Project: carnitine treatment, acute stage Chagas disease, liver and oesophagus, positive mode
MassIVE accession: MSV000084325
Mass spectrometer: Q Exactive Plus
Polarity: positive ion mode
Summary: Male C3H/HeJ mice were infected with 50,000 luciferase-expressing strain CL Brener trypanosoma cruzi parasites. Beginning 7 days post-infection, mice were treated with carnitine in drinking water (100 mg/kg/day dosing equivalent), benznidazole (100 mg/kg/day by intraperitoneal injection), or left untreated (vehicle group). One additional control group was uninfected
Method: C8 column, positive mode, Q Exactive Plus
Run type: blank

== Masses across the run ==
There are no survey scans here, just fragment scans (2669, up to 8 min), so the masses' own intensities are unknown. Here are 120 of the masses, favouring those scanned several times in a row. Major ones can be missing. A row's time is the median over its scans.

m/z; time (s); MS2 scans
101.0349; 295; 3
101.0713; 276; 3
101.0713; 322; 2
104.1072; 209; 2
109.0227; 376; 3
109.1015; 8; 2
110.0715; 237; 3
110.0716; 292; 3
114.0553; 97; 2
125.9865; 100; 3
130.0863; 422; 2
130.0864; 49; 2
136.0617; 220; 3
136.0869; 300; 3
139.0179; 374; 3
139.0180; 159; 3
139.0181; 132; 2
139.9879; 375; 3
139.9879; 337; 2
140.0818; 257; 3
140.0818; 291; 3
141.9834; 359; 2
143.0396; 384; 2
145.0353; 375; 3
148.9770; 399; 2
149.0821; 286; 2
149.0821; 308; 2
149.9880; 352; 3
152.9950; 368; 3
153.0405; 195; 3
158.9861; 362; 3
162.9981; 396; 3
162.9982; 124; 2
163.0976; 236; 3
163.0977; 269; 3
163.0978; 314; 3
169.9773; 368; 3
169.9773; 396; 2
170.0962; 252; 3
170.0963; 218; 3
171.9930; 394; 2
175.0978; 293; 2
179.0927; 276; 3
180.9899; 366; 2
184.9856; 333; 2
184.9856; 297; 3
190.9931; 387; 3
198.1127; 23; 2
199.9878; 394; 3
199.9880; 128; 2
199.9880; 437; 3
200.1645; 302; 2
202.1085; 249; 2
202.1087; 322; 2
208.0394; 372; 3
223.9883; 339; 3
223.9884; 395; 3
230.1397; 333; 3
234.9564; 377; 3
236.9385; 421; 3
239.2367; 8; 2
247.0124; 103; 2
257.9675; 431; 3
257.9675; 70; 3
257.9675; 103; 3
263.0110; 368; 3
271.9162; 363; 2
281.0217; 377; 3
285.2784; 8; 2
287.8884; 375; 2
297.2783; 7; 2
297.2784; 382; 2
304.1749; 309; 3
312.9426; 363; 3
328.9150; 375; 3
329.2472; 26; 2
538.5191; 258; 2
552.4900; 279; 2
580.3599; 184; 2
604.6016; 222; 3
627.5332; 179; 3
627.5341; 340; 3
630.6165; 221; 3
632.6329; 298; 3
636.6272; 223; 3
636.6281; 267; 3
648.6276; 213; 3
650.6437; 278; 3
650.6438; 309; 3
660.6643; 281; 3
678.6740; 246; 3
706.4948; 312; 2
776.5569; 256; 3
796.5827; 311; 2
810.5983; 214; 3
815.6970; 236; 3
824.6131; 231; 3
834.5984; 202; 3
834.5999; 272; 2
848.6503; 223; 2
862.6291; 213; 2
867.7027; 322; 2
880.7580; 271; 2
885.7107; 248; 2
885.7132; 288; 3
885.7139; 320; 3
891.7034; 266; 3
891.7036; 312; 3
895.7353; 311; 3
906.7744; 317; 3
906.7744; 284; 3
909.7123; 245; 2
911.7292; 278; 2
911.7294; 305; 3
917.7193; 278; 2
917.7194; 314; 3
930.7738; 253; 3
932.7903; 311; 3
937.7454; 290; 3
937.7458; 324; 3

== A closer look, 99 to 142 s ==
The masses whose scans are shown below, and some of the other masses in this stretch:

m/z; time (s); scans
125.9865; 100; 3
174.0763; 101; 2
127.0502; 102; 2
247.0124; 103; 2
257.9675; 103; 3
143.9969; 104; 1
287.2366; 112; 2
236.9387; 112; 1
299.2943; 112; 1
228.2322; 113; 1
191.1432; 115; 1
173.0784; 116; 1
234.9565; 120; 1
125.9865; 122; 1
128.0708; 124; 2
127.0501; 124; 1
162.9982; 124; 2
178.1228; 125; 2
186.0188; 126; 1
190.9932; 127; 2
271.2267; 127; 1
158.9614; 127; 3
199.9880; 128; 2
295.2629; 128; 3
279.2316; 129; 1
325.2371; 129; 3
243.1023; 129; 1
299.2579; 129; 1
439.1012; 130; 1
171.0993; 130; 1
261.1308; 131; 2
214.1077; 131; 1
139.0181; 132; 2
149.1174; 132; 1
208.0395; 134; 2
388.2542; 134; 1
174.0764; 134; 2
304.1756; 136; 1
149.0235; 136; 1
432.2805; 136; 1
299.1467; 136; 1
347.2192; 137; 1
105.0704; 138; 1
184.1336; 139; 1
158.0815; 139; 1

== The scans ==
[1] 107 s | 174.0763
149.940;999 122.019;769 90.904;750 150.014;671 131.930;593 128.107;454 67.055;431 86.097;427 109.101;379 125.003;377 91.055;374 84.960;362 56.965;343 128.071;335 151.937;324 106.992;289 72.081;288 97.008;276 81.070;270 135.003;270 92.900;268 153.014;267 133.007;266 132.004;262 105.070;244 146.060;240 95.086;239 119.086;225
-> Tentative composition C7H12NO4+. A better scan would help confirm this. Much of the strong signal is not assigned to this ion.

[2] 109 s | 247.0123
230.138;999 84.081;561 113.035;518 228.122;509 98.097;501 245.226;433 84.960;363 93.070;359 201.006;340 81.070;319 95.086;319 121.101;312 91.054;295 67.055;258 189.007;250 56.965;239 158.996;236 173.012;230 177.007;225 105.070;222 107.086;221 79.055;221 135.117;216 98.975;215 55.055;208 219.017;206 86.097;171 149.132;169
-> Precursor loses CO to 219.017, CH2O2 to 201.006, C2H2O3 to 173.012, C6H10O5 to 84.960. Small ions: 113.035 C4H5N2O2+, 67.055 C5H7+, 55.055 C4H7+. No formula scored well. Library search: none.

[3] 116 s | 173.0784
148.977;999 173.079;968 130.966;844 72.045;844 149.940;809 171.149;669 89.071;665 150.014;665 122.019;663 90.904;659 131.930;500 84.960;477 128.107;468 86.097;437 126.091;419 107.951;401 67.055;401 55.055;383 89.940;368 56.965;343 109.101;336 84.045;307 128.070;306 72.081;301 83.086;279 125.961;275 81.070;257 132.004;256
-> No formula scored well. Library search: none.

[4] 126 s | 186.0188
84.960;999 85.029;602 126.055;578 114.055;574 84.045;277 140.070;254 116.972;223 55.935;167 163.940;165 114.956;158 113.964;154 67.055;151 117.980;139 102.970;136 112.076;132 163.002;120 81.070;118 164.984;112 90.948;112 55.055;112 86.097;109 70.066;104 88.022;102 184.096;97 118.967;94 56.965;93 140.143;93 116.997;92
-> Likely inorganic or metal-containing ion. A better scan would help confirm this. (p = 0.78)

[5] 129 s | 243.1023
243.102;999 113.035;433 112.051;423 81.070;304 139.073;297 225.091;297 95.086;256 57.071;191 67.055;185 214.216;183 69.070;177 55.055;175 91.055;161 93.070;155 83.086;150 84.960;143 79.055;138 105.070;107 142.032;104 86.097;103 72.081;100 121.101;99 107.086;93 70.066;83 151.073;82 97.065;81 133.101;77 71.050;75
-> Precursor loses H2O to 225.091. Small ions: 133.101 C10H13+, 121.101 C9H13+, 112.051 C4H6N3O+, 107.086 C8H11+, 105.070 C8H9+, 97.065 C6H9O+, 95.086 C7H11+, 93.070 C7H9+, 91.055 C7H7+, 86.097 C5H12N+, 81.070 C6H9+, 79.055 C6H7+, 72.081 C4H10N+, 71.050 C4H7O+, 70.066 C4H8N+, 69.070 C5H9+, 67.055 C5H7+, 57.071 C4H9+, 55.055 C4H7+. Possible markers: 91.055 (benzyl or tropylium), 86.097 (leucine or isoleucine immonium), 70.066 (proline immonium). No formula scored well. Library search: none.

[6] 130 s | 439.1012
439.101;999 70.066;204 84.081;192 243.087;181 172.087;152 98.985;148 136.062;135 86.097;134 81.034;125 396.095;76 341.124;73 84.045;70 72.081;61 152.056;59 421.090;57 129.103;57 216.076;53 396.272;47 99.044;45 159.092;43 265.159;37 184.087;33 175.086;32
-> Ion C17H20N4O8P+, likely [M+H]+ of C17H19N4O8P; structure open. A better scan would help confirm this. (p = 0.78).
Peak formulas, by exact mass:
  70.066 C4H8N+
  72.081 C4H10N+
  81.034 C5H5O+
  84.045 C4H6NO+
  84.081 C5H10N+
  86.097 C5H12N+
  98.985 H4O4P+
  99.044 C5H7O2+
  129.103 C6H13N2O+
  152.056 C4H10NO5+
  159.092 C10H11N2+
  172.087 C10H10N3+
  184.087 C11H10N3+
  341.124 C17H17N4O4+ (loss of H3PO4)
  396.095 C16H19N3O7P+ (loss of HNCO)
  421.090 C17H18N4O7P+ (loss of H2O)
  439.101 C17H20N4O8P+ precursor
Chance of each structure for C17H19N4O8P [M+H]+:
  0.14 Cc1cc2nc3c(O)nc(=O)nc-3n(CC(O)C(O)C3COP(=O)(O)O3)c2cc1C
  0.03 Cc1cc2nc3c(=O)[nH]c(=O)nc-3n(CC(O)C3OP(=O)(O)OCC3O)c2cc1C (in silico)
  0.03 Cc1cc2nc3c(=O)[nH]c(=O)nc-3n(C=CC(O)C(O)COP(=O)(O)O)c2cc1C (in silico)
  0.80 something else

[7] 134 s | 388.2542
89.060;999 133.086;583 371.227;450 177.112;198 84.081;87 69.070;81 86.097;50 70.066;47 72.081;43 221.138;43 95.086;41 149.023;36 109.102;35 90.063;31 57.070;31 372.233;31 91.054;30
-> [M+NH4]+ of C16H34O9, probably Octaethylene glycol, OCCOCCOCCOCCOCCOCCOCCOCCO. (p = 0.88).
Peak formulas, by exact mass:
  69.070 C5H9+
  89.060 C4H9O2+ (piece *CCOCCO)
  95.086 C7H11+
  133.086 C6H13O3+ (piece *CCOCCOCCO)
  177.112 C8H17O4+ (piece *CCOCCOCCOCCO)
  371.227 C16H35O9+ (loss of NH3)
Chance of each structure for C16H34O9 [M+NH4]+:
  0.88 Octaethylene glycol, OCCOCCOCCOCCOCCOCCOCCOCCO
  0.12 something else

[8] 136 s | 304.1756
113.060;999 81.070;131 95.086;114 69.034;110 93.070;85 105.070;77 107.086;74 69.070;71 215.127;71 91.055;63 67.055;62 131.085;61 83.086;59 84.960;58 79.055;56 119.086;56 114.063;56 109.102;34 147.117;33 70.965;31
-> Tentatively C=C(C)C(=O)OCCOCCOCCOC(=O)C(=C)C (C14H22O6, [M+NH4]+). (p = 0.51).
Peak formulas, by exact mass:
  67.055 C5H7+
  69.034 C4H5O+
  69.070 C5H9+
  79.055 C6H7+
  81.070 C6H9+
  83.086 C6H11+
  91.055 C7H7+
  93.070 C7H9+
  95.086 C7H11+
  105.070 C8H9+
  107.086 C8H11+
  113.060 C6H9O2+
  119.086 C9H11+
  131.085 C10H11+
  215.127 C11H19O4+ (loss of C3H7NO2)
Chance of each structure for C14H22O6 [M+NH4]+:
  0.51 C=C(C)C(=O)OCCOCCOCCOC(=O)C(=C)C
  0.49 something else

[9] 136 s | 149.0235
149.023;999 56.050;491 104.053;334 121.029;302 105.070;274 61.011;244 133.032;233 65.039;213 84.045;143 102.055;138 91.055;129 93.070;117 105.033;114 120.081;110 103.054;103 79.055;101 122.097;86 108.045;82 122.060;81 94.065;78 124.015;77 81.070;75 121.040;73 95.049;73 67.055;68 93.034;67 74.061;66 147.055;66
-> Precursor loses CO to 121.029, CO2 to 105.033. Small ions: 102.055 C4H8NO2+, 93.034 C6H5O+, 84.045 C4H6NO+, 74.061 C3H8NO+, 65.039 C5H5+. Possible markers: 84.045 (glutamate or glutamine fragment). No formula scored well. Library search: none.

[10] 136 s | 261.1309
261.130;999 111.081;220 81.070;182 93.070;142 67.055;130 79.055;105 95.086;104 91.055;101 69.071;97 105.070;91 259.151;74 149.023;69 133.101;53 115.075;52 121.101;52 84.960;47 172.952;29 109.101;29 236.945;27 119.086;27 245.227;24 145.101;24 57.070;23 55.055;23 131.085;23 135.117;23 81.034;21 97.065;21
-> Ion C10H22NaO6+, likely [M+Na]+ of C10H22O6; structure open. Another ion of the same compound would help confirm this. (p = 0.70).
Peak formulas, by exact mass:
  55.055 C4H7+
  57.070 C4H9+
  67.055 C5H7+
  69.071 C5H9+
  79.055 C6H7+
  81.034 C5H5O+
  81.070 C6H9+
  91.055 C7H7+
  93.070 C7H9+
  95.086 C7H11+
  97.065 C6H9O+
  105.070 C8H9+
  109.101 C8H13+
  111.081 C7H11O+
  115.075 C6H11O2+
  119.086 C9H11+
  121.101 C9H13+
  131.085 C10H11+
  133.101 C10H13+
  135.117 C10H15+
  261.130 C10H22NaO6+ precursor

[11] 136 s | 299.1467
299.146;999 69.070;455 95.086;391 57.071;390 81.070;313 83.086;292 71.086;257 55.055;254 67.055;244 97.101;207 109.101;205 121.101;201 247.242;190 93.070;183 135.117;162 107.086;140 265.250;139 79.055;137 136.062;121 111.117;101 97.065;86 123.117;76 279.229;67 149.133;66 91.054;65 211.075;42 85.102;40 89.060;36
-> Ion C13H24NaO6+, likely [M+Na]+ of C13H24O6; structure open. Another ion of the same compound would help confirm this. (p = 0.88).
Peak formulas, by exact mass:
  55.055 C4H7+
  57.071 C4H9+
  67.055 C5H7+
  69.070 C5H9+
  71.086 C5H11+
  79.055 C6H7+
  81.070 C6H9+
  83.086 C6H11+
  85.102 C6H13+
  89.060 C4H9O2+
  91.054 C7H7+
  93.070 C7H9+
  95.086 C7H11+
  97.065 C6H9O+
  97.101 C7H13+
  107.086 C8H11+
  109.101 C8H13+
  111.117 C8H15+
  121.101 C9H13+
  123.117 C9H15+
  135.117 C10H15+
  149.133 C11H17+
  299.146 C13H24NaO6+ precursor

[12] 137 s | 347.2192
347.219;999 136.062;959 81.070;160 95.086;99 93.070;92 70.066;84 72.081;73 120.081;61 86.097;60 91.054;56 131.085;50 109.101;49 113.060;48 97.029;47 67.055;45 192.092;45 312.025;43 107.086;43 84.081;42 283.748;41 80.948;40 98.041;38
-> The ion is C19H32NaO4+. Another ion of the same compound would help confirm this.

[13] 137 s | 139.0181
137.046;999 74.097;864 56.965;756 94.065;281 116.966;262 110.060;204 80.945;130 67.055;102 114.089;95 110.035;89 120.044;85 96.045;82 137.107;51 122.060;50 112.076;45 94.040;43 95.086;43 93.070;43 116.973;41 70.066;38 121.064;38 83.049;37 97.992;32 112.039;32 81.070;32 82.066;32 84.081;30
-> Likely inorganic or metal-containing ion. A better scan would help confirm this. (p = 0.78)

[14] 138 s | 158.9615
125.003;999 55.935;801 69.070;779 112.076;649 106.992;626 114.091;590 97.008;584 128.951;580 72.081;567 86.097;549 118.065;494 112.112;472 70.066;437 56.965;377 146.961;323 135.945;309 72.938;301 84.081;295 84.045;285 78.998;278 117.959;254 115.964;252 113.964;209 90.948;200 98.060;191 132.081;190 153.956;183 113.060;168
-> Likely salt cluster ion. A better scan would help confirm this. (p = 0.89)

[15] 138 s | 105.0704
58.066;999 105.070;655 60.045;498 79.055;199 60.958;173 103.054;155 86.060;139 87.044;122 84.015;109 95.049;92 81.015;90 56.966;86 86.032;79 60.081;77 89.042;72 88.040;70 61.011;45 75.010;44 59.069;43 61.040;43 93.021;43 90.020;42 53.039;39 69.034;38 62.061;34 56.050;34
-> Small ions: 103.054 C8H7+, 79.055 C6H7+. No formula scored well. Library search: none.

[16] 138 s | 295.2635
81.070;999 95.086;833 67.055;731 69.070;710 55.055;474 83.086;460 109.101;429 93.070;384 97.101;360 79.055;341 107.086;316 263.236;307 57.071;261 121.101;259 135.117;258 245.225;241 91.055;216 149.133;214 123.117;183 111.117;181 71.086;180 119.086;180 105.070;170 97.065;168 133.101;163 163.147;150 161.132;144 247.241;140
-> A weak lead: FA 18:1;O methyl ester, C19H36O3, [M+H-H2O]+. (p = 0.66).
Peak formulas, by exact mass:
  55.055 C4H7+
  57.071 C4H9+
  67.055 C5H7+
  69.070 C5H9+
  71.086 C5H11+
  79.055 C6H7+
  81.070 C6H9+
  83.086 C6H11+
  91.055 C7H7+
  93.070 C7H9+
  95.086 C7H11+
  97.065 C6H9O+
  97.101 C7H13+
  105.070 C8H9+
  107.086 C8H11+
  109.101 C8H13+
  111.117 C8H15+
  119.086 C9H11+
  121.101 C9H13+
  123.117 C9H15+
  133.101 C10H13+
  135.117 C10H15+
  149.133 C11H17+
  161.132 C12H17+
  163.147 C12H19+
  263.236 C18H31O+ (loss of CH4O)

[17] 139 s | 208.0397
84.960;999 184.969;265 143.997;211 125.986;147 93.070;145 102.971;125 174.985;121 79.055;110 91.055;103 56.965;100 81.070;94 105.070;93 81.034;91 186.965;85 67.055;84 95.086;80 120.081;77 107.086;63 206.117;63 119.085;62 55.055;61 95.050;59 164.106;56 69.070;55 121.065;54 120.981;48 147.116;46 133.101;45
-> Likely inorganic or metal-containing ion. A better scan would help confirm this. (p = 0.78)

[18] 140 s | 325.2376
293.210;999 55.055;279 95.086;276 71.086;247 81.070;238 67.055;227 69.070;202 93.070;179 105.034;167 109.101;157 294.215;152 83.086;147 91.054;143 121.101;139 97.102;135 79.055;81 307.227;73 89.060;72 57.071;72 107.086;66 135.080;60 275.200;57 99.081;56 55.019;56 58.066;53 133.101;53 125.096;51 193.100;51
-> A weak lead: FA 18:3;O2 methyl ester, C19H32O4, [M+H]+. (p = 0.62).
Peak formulas, by exact mass:
  55.019 C3H3O+
  55.055 C4H7+
  57.071 C4H9+
  67.055 C5H7+
  69.070 C5H9+
  71.086 C5H11+
  79.055 C6H7+
  81.070 C6H9+
  83.086 C6H11+
  91.054 C7H7+
  93.070 C7H9+
  95.086 C7H11+
  97.102 C7H13+
  99.081 C6H11O+
  105.034 C7H5O+
  107.086 C8H11+
  109.101 C8H13+
  121.101 C9H13+
  125.096 C8H13O+
  133.101 C10H13+
  135.080 C9H11O+
  275.200 C18H27O2+
  293.210 C18H29O3+ (loss of CH4O)
  307.227 C19H31O3+ (loss of H2O)

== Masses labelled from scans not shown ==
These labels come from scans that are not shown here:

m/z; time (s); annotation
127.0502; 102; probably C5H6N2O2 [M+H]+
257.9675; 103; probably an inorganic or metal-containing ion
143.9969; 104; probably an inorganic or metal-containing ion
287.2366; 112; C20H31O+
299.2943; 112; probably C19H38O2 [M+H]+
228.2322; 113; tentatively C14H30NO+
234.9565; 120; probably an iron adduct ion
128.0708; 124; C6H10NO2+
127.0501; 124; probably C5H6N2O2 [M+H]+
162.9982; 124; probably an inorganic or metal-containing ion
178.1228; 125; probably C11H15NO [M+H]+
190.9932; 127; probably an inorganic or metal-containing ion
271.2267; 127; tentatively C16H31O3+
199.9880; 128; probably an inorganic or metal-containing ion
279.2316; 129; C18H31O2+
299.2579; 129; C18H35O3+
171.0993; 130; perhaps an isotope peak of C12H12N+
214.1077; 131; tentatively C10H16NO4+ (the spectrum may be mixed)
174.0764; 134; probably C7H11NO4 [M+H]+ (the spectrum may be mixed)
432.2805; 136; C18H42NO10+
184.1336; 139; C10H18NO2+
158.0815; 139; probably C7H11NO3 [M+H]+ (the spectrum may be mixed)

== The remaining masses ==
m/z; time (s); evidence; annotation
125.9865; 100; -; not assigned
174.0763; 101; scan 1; tentatively C7H12NO4+ (the spectrum may be mixed)
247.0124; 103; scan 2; not assigned
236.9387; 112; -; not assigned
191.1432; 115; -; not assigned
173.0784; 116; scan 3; not assigned
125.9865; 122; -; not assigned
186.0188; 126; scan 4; probably an inorganic or metal-containing ion
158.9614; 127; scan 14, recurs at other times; probably a salt cluster ion (perhaps background, or a peak's tail)
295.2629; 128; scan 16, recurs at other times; tentatively FA 18:1;O methyl ester, C19H36O3 [M+H-H2O]+ (perhaps background, or a peak's tail)
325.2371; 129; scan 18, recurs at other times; tentatively FA 18:3;O2 methyl ester, C19H32O4 [M+H]+ (perhaps background, or a peak's tail)
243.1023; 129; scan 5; not assigned
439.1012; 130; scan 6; probably C17H19N4O8P [M+H]+
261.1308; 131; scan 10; probably C10H22O6 [M+Na]+
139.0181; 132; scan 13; probably an inorganic or metal-containing ion
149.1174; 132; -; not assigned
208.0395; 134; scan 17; probably an inorganic or metal-containing ion
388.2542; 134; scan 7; likely Octaethylene glycol, C16H34O9 [M+NH4]+, usually a lab contaminant
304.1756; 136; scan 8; tentatively C=C(C)C(=O)OCCOCCOCCOC(=O)C(=C)C, C14H22O6 [M+NH4]+, usually a lab contaminant
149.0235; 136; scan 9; not assigned
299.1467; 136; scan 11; probably C13H24O6 [M+Na]+
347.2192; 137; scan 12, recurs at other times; probably C19H32NaO4+ (perhaps background, or a peak's tail)
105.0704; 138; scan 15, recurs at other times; not assigned (perhaps background, or a peak's tail)